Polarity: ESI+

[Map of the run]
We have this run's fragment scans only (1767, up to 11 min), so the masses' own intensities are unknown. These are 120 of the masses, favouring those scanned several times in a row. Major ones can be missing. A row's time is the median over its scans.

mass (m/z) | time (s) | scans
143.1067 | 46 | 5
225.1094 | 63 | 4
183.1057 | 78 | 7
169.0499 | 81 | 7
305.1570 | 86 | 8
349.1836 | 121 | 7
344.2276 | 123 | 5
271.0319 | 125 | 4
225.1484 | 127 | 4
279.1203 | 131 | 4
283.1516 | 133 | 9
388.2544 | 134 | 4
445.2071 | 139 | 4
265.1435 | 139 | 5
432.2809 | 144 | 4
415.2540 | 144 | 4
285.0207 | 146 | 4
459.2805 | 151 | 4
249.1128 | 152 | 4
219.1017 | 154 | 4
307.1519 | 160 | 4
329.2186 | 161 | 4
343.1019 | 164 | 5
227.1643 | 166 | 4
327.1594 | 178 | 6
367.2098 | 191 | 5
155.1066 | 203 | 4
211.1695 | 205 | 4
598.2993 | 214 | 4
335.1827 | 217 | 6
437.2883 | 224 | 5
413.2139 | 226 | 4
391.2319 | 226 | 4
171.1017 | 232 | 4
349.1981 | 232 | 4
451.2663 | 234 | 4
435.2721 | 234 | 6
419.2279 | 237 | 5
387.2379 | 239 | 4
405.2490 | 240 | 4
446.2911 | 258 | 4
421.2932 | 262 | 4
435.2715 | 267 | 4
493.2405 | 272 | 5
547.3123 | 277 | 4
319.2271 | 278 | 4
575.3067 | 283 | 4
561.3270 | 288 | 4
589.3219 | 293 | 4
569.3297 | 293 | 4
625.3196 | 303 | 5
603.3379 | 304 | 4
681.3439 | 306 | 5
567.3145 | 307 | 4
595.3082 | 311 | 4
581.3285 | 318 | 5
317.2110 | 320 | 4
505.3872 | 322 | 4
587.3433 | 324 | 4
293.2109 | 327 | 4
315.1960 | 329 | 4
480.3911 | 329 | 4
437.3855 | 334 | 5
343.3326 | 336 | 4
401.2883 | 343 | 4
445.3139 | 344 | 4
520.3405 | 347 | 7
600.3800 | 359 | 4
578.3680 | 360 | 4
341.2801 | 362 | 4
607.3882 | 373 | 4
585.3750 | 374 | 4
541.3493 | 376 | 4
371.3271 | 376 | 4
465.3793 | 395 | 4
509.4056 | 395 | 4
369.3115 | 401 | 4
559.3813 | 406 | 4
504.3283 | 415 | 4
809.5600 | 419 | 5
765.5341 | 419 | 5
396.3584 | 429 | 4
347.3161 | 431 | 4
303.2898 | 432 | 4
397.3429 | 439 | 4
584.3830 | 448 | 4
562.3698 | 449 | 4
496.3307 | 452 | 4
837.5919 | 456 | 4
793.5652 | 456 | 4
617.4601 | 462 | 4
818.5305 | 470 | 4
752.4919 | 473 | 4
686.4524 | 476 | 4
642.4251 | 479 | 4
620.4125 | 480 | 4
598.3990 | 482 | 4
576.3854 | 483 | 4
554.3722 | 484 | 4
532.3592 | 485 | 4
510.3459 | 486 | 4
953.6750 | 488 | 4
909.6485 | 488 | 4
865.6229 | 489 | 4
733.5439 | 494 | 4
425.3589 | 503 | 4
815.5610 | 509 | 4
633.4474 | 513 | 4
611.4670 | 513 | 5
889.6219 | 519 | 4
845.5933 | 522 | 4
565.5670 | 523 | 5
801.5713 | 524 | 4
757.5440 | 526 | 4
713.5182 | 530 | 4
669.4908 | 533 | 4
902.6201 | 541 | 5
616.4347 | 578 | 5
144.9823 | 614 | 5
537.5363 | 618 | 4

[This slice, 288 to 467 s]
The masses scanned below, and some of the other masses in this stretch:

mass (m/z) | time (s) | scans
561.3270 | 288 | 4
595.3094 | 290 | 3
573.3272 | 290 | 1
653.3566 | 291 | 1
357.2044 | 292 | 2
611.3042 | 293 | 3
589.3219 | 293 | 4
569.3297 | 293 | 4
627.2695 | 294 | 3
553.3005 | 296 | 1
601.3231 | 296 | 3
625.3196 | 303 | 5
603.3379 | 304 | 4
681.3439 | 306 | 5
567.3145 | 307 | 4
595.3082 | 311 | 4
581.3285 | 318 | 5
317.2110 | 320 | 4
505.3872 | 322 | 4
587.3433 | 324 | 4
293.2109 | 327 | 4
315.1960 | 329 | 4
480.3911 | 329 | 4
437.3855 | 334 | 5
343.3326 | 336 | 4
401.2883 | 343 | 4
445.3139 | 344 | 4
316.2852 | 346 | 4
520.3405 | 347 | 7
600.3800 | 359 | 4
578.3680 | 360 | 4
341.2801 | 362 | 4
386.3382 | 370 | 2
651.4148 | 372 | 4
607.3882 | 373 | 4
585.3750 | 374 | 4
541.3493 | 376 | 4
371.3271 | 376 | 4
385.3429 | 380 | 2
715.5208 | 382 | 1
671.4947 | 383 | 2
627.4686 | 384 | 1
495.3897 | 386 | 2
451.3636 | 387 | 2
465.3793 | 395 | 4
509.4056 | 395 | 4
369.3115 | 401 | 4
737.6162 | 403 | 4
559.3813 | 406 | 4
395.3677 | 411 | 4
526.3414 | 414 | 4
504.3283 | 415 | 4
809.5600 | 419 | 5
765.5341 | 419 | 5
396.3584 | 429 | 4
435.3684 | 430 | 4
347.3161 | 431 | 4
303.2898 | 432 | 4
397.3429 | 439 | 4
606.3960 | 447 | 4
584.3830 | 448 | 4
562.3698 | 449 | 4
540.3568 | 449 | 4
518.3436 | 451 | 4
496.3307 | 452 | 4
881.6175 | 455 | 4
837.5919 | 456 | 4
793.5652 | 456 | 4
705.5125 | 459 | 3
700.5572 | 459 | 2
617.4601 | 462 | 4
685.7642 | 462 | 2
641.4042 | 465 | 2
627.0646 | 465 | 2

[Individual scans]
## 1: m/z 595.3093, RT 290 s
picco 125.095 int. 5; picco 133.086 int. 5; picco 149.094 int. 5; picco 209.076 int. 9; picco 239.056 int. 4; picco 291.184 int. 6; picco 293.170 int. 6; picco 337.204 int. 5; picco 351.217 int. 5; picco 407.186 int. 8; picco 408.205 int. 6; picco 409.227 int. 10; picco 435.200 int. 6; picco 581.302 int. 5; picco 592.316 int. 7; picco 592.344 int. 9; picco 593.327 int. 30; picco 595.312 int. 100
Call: Low-mass fragments fit 133.086 C6H13O3+.

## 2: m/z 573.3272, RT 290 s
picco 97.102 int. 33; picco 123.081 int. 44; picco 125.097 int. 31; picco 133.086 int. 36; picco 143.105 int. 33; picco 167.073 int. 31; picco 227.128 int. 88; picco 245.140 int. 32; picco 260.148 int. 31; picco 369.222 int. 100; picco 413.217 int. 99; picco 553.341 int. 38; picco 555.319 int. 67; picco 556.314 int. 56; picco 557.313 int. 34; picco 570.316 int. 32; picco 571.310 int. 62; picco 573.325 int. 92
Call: Tentative composition C29H49O11+. Another ion of the same compound would help confirm this. Much of the strong signal is not assigned to this ion.

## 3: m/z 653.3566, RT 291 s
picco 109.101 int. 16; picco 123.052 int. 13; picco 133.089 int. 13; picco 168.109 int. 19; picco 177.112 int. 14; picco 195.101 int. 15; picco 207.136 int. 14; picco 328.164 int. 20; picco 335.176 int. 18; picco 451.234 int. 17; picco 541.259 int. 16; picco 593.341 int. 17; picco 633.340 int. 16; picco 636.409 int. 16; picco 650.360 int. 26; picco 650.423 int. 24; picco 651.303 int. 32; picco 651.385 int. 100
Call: Low-mass fragments fit 109.101 C8H13+.

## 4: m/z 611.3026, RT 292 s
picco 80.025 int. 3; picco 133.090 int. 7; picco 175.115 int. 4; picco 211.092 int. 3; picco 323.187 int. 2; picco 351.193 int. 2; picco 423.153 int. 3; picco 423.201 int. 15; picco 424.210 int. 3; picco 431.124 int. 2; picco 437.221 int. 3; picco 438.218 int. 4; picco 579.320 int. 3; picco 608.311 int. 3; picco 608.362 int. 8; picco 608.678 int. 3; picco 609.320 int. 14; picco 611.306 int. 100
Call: Ion formula C29H48NaO12+; adduct and structure open. A better scan would help confirm this.

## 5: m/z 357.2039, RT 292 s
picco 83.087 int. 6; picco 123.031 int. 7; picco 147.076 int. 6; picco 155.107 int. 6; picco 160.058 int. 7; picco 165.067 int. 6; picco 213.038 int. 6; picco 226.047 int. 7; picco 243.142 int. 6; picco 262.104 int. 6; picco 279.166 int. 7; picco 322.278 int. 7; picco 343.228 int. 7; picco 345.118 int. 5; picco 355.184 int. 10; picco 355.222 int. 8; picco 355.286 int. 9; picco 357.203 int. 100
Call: Tentative composition C20H30NaO4+. A better scan would help confirm this.

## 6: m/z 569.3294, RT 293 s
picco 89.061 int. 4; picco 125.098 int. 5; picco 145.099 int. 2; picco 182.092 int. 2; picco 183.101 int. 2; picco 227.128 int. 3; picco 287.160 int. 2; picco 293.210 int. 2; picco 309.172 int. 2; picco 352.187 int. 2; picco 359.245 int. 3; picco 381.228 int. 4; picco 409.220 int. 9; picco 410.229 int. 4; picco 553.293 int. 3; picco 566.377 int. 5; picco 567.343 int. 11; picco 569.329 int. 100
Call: Tentative composition C30H49O10+. A better scan would help confirm this.

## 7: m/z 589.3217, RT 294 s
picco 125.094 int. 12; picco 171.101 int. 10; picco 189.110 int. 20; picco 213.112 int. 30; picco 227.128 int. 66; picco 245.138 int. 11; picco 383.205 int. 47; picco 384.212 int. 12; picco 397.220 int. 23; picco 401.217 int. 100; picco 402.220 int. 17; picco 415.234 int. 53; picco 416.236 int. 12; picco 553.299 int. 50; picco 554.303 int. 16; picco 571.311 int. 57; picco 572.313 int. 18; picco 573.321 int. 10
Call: Tentative composition C29H49O12+.
Annotated peaks:
- 171.101 C9H15O3+
- 213.112 C11H17O4+
- 227.128 C12H19O4+
- 245.138 C12H21O5+
- 383.205 C20H31O7+
- 397.220 C21H33O7+
- 401.217 C20H33O8+
- 415.234 C21H35O8+
- 553.299 C29H45O10+ (2 H2O lost)
- 571.311 C29H47O11+ (H2O lost)

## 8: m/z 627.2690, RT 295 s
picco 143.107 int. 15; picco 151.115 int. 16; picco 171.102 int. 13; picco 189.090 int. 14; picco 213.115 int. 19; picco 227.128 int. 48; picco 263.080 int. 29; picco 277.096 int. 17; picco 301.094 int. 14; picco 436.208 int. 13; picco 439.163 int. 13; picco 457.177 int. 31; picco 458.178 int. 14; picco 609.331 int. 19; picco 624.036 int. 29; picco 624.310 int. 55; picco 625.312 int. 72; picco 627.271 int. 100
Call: Tentative composition C36H39N2O8+. Another ion of the same compound would help confirm this.

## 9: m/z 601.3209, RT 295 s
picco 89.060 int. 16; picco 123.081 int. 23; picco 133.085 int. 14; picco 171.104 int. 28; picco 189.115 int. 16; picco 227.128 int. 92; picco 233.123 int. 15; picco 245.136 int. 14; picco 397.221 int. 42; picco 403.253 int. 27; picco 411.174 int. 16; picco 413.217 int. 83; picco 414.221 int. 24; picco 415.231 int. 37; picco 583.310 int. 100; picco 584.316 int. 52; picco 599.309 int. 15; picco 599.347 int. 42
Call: Ion formula C30H49O12+; adduct and structure open. A better scan would help confirm this. (p = 0.91).
Annotated peaks:
- 89.060 C4H9O2+
- 123.081 C8H11O+
- 133.085 C6H13O3+
- 227.128 C12H19O4+
- 397.221 C21H33O7+
- 413.217 C21H33O8+
- 583.310 C30H47O11+ (H2O lost)

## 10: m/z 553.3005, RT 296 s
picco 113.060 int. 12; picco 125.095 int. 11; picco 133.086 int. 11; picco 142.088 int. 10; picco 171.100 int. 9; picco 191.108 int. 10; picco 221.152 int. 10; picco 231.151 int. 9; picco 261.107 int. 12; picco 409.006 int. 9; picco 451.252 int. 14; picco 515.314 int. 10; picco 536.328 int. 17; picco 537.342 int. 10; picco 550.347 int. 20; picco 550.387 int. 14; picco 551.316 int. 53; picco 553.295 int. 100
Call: Low-mass fragments fit 113.060 C6H9O2+.

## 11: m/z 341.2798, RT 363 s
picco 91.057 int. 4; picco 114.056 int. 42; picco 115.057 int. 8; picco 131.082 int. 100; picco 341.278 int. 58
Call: Likely formula C19H36N2O3 ([M+H]+, ion C19H37N2O3+). (p = 0.90).
Annotated peaks:
- 114.056 C5H8NO2+
- 131.082 C5H11N2O2+
- 341.278 C19H37N2O3+ precursor

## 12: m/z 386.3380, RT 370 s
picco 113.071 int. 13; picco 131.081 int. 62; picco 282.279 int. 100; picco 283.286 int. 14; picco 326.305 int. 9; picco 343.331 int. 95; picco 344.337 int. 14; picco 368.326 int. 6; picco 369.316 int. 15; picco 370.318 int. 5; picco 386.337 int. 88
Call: Likely formula C21H43N3O3 ([M+H]+, ion C21H44N3O3+). (p = 0.97).
Candidates for C21H43N3O3 [M+H]+, with the chance of each:
- CCCCCCCCCCCCCCCC(=O)NCCN(CCO)C(N)=O (in silico) 0.21
- something else 0.79
Annotated peaks:
- 113.071 C5H9N2O+
- 131.081 C5H11N2O2+
- 282.279 C18H36NO+
- 326.305 C20H40NO2+ (CH4N2O lost)
- 343.331 C20H43N2O2+ (HNCO lost)
- 368.326 C21H42N3O2+ (H2O lost)
- 386.337 C21H44N3O3+ precursor

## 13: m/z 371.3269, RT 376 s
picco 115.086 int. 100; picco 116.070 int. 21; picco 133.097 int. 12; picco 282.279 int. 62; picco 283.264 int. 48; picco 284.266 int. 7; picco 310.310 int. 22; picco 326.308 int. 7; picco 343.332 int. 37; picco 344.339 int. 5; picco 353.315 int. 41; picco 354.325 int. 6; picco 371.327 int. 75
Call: Ion formula C21H43N2O3+; adduct and structure open. (p = 1.00).
Annotated peaks:
- 115.086 C5H11N2O+
- 116.070 C5H10NO2+
- 133.097 C5H13N2O2+
- 282.279 C18H36NO+ (C3H7NO2 lost)
- 283.264 C18H35O2+ (C3H8N2O lost)
- 310.310 C20H40NO+ (CH3NO2 lost)
- 343.332 C20H43N2O2+ (CO lost)
- 353.315 C21H41N2O2+ (H2O lost)
- 371.327 C21H43N2O3+ precursor

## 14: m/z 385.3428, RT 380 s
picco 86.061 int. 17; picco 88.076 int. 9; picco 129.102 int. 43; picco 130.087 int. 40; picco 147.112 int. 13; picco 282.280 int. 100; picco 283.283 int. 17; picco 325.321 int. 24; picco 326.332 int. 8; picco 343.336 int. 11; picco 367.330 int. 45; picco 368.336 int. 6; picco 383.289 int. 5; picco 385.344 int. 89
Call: Likely formula C22H44N2O3 ([M+H]+, ion C22H45N2O3+). (p = 0.97). Class: Carboxylic acids and derivatives.
Candidates for C22H44N2O3 [M+H]+, with the chance of each:
- CCCCCCCCCCCCCCCC(=O)NCCN(CCO)C(C)=O (in silico) 0.16
- something else 0.84
Annotated peaks:
- 86.061 C4H8NO+
- 88.076 C4H10NO+
- 129.102 C6H13N2O+
- 130.087 C6H12NO2+
- 282.280 C18H36NO+
- 325.321 C20H41N2O+ (C2H4O2 lost)
- 367.330 C22H43N2O2+ (H2O lost)
- 385.344 C22H45N2O3+ precursor

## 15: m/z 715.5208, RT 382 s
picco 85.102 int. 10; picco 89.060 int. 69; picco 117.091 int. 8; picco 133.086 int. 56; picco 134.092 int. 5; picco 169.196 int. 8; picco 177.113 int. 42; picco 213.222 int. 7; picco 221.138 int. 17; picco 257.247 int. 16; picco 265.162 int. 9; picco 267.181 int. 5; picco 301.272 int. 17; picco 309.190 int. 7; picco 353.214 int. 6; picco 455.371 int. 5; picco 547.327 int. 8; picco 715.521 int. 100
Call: Likely formula C36H74O13 ([M+H]+, ion C36H75O13+). (p = 0.95). Class: Organooxygen compounds.
Annotated peaks:
- 85.102 C6H13+
- 89.060 C4H9O2+
- 117.091 C6H13O2+
- 133.086 C6H13O3+
- 169.196 C12H25+
- 177.113 C8H17O4+
- 213.222 C14H29O+
- 221.138 C10H21O5+
- 257.247 C16H33O2+
- 267.181 C12H27O6+
- 309.190 C14H29O7+
- 715.521 C36H75O13+ precursor

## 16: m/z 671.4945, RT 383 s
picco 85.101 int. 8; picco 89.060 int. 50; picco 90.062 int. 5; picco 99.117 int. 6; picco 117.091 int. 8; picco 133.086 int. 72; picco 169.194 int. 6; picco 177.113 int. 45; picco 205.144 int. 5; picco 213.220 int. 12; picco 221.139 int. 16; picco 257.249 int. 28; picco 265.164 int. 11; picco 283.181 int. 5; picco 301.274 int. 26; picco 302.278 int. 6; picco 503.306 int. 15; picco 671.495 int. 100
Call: Likely formula C34H70O12 ([M+H]+, ion C34H71O12+). (p = 0.95). Class: Organooxygen compounds.
Candidates for C34H70O12 [M+H]+, with the chance of each:
- CCCCCCCCCCCCOCCOCCOCCOCCOCCOCCOCCOCCOCCOCCOCCO 0.45
- something else 0.55
Annotated peaks:
- 85.101 C6H13+
- 89.060 C4H9O2+
- 99.117 C7H15+
- 117.091 C6H13O2+
- 133.086 C6H13O3+
- 177.113 C8H17O4+
- 205.144 C10H21O4+
- 221.139 C10H21O5+
- 257.249 C16H33O2+
- 265.164 C12H25O6+
- 301.274 C18H37O3+
- 503.306 C22H47O12+
- 671.495 C34H71O12+ precursor

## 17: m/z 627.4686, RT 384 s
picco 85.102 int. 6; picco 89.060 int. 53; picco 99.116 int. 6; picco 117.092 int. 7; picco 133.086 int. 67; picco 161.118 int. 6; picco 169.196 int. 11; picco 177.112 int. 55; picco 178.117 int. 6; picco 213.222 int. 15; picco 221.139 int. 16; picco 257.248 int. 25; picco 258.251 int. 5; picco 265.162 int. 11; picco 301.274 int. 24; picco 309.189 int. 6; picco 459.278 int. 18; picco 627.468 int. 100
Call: Likely formula C32H66O11 ([M+H]+, ion C32H67O11+). (p = 0.98). Class: Organooxygen compounds.
Candidates for C32H66O11 [M+H]+, with the chance of each:
- CCCCCCCCCCCCOCCOCCOCCOCCOCCOCCOCCOCCOCCOCCO 0.46
- something else 0.54
Annotated peaks:
- 85.102 C6H13+
- 89.060 C4H9O2+
- 99.116 C7H15+
- 133.086 C6H13O3+
- 161.118 C8H17O3+
- 169.196 C12H25+
- 177.112 C8H17O4+
- 213.222 C14H29O+
- 221.139 C10H21O5+
- 257.248 C16H33O2+
- 301.274 C18H37O3+
- 459.278 C20H43O11+
- 627.468 C32H67O11+ precursor

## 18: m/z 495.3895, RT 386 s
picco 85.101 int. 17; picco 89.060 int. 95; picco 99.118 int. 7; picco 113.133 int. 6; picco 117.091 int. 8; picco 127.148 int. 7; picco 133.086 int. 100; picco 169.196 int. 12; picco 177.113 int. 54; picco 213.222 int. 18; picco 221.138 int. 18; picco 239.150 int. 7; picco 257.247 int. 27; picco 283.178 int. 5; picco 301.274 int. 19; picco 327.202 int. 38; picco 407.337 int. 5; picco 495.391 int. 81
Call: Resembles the [M+H]+ spectrum of Laureth-5 (CCCCCCCCCCCCOCCOCCOCCOCCOCCO, m/z 407.3367); the precursor differs by +C4H8O2. That gives C26H54O8 ([M+H]+). The link is tentative.
Annotated peaks:
- 85.101 C6H13+
- 89.060 C4H9O2+
- 99.118 C7H15+
- 113.133 C8H17+
- 117.091 C6H13O2+
- 127.148 C9H19+
- 133.086 C6H13O3+
- 169.196 C12H25+
- 177.113 C8H17O4+
- 221.138 C10H21O5+
- 239.150 C10H23O6+
- 257.247 C16H33O2+
- 327.202 C14H31O8+
- 407.337 C22H47O6+ (C4H8O2 lost)
- 495.391 C26H55O8+ precursor

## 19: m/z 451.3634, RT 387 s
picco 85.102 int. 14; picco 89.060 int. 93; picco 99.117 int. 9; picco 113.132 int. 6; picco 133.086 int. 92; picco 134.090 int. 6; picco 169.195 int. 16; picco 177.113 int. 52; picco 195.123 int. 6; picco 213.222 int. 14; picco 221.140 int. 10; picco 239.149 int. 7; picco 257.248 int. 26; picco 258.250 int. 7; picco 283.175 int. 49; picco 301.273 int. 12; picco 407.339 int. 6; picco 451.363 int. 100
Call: Level 3: related to the [M+H]+ ion of Laureth-5, CCCCCCCCCCCCOCCOCCOCCOCCOCCO, with +C2H4O (+44.0262 Da). Ion C24H51O7+, neutral C24H50O7. The scaffold is a hypothesis.
Annotated peaks:
- 85.102 C6H13+
- 99.117 C7H15+
- 113.132 C8H17+
- 169.195 C12H25+
- 195.123 C8H19O5+
- 213.222 C14H29O+
- 239.149 C10H23O6+
- 283.175 C12H27O7+
- 451.363 C24H51O7+ precursor

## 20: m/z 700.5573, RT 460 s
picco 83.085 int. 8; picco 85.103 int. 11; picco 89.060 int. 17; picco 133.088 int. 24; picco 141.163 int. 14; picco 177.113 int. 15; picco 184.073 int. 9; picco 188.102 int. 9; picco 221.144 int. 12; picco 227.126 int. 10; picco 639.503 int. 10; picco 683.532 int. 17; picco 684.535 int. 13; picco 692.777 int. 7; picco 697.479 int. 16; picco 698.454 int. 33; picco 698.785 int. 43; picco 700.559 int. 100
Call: Tentative composition C36H78NO11+. A better scan would help confirm this.

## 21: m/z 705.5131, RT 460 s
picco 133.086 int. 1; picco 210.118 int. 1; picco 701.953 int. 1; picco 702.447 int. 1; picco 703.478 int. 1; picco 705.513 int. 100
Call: Tentative composition C36H74NaO11+. Another ion of the same compound would help confirm this.

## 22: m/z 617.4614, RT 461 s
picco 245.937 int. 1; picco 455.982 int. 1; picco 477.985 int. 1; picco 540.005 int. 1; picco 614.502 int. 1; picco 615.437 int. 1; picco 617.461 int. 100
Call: Tentative composition C32H66NaO9+. Another ion of the same compound would help confirm this.

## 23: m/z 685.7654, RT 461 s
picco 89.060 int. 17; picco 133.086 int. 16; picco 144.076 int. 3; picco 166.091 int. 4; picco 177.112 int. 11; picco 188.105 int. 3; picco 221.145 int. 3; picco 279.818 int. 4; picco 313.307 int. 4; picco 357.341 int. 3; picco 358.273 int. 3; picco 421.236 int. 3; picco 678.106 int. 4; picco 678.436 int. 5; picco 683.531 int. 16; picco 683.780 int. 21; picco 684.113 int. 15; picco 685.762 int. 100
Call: Low-mass fragments fit 144.076 C5H10N3O2+, 89.060 C4H9O2+.

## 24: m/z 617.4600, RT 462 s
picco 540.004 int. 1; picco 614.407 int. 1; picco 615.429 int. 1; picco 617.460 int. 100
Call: Tentative composition C32H66NaO9+. Another ion of the same compound would help confirm this.

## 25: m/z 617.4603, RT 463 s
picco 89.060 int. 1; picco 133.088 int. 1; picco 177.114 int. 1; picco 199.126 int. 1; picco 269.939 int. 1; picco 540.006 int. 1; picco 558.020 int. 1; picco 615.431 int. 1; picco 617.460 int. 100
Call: Tentative composition C32H66NaO9+.

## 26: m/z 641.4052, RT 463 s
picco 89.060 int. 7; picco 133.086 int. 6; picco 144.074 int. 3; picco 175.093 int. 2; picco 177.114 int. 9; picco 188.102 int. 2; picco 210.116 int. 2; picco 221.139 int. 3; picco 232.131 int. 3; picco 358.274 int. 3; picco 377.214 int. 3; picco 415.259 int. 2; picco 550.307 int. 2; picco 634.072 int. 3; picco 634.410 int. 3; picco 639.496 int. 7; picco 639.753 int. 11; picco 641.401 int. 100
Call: Tentative composition C36H58NaO8+. A better scan would help confirm this.

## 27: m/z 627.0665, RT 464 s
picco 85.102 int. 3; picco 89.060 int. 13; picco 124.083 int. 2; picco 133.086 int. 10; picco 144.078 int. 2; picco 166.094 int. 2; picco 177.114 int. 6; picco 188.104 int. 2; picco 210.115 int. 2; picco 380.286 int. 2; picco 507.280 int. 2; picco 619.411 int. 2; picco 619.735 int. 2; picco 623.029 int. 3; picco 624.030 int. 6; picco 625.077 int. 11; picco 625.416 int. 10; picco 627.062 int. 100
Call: Low-mass fragments fit 133.086 C6H13O3+, 89.060 C4H9O2+, 85.102 C6H13+.

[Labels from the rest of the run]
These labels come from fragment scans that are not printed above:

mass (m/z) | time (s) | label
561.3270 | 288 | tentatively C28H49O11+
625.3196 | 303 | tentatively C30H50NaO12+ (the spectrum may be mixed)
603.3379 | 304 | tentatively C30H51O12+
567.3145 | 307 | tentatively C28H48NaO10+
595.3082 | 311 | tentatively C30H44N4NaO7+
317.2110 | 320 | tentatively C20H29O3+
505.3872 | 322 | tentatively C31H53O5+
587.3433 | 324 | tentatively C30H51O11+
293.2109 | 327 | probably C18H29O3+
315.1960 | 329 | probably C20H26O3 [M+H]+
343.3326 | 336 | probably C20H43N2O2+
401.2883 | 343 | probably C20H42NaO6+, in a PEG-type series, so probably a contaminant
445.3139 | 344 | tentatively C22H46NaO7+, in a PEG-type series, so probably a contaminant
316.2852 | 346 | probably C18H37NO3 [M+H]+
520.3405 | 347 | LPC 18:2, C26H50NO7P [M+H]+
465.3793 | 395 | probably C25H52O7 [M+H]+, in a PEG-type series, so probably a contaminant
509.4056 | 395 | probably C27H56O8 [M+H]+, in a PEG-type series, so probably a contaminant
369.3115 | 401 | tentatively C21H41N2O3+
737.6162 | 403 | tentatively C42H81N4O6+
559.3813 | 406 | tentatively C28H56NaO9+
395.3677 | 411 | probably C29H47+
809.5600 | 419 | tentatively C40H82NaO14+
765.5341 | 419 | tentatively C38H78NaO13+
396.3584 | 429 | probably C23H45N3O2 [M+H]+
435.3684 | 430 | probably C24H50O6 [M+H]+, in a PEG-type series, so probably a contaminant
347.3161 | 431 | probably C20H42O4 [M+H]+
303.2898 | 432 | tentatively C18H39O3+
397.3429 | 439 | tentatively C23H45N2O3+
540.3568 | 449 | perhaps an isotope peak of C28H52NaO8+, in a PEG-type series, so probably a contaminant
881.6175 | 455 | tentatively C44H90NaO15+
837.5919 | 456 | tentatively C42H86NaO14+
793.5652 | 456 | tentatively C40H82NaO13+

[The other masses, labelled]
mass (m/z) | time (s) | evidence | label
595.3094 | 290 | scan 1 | unassigned
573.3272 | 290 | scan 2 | tentatively C29H49O11+ (the spectrum may be mixed)
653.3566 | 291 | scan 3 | unassigned
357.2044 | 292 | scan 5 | tentatively C20H30NaO4+
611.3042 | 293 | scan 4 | probably C29H48NaO12+
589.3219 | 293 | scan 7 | tentatively C29H49O12+
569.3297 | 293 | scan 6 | tentatively C30H49O10+
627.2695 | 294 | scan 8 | tentatively C36H39N2O8+
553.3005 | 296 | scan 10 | unassigned
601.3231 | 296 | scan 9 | probably C30H49O12+
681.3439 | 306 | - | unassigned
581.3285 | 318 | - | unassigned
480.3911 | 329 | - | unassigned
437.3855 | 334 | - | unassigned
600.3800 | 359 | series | likely a PEG-type polymer or detergent, in a series 44.026 Da apart in neutral mass
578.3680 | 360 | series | likely a PEG-type polymer or detergent, in a series 44.026 Da apart in neutral mass
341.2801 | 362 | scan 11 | probably C19H36N2O3 [M+H]+
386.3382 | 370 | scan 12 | probably C21H43N3O3 [M+H]+
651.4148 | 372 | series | likely a PEG-type polymer or detergent, in a series 44.026 Da apart in neutral mass
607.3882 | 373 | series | likely a PEG-type polymer or detergent, in a series 44.026 Da apart in neutral mass
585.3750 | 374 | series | likely a PEG-type polymer or detergent, in a series 44.026 Da apart in neutral mass
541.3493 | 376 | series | likely a PEG-type polymer or detergent, in a series 44.026 Da apart in neutral mass
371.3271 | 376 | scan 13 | C21H43N2O3+
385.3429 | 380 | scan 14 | probably C22H44N2O3 [M+H]+
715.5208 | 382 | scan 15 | probably C36H74O13 [M+H]+, in a PEG-type series, so probably a contaminant
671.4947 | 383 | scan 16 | probably C34H70O12 [M+H]+, in a PEG-type series, so probably a contaminant
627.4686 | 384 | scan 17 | probably C32H66O11 [M+H]+, in a PEG-type series, so probably a contaminant
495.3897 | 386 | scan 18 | probably C26H54O8 [M+H]+, in a PEG-type series, so probably a contaminant
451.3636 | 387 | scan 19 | probably C24H50O7 [M+H]+, in a PEG-type series, so probably a contaminant
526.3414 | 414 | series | likely a PEG-type polymer or detergent, in a series 44.026 Da apart in neutral mass
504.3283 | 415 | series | likely a PEG-type polymer or detergent, in a series 44.026 Da apart in neutral mass
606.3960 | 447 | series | likely a PEG-type polymer or detergent, in a series 44.026 Da apart in neutral mass
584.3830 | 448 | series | likely a PEG-type polymer or detergent, in a series 44.026 Da apart in neutral mass
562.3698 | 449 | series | likely a PEG-type polymer or detergent, in a series 44.026 Da apart in neutral mass
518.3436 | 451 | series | likely a PEG-type polymer or detergent, in a series 44.026 Da apart in neutral mass
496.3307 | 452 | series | likely a PEG-type polymer or detergent, in a series 44.026 Da apart in neutral mass
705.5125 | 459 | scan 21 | tentatively C36H74NaO11+
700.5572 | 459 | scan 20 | tentatively C36H78NO11+
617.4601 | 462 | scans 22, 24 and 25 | tentatively C32H66NaO9+
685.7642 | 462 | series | likely a PEG-type polymer or detergent, in a series 44.026 Da apart in neutral mass
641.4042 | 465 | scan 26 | tentatively C36H58NaO8+, in a PEG-type series, so probably a contaminant
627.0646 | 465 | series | likely a PEG-type polymer or detergent, in a series 44.026 Da apart in neutral mass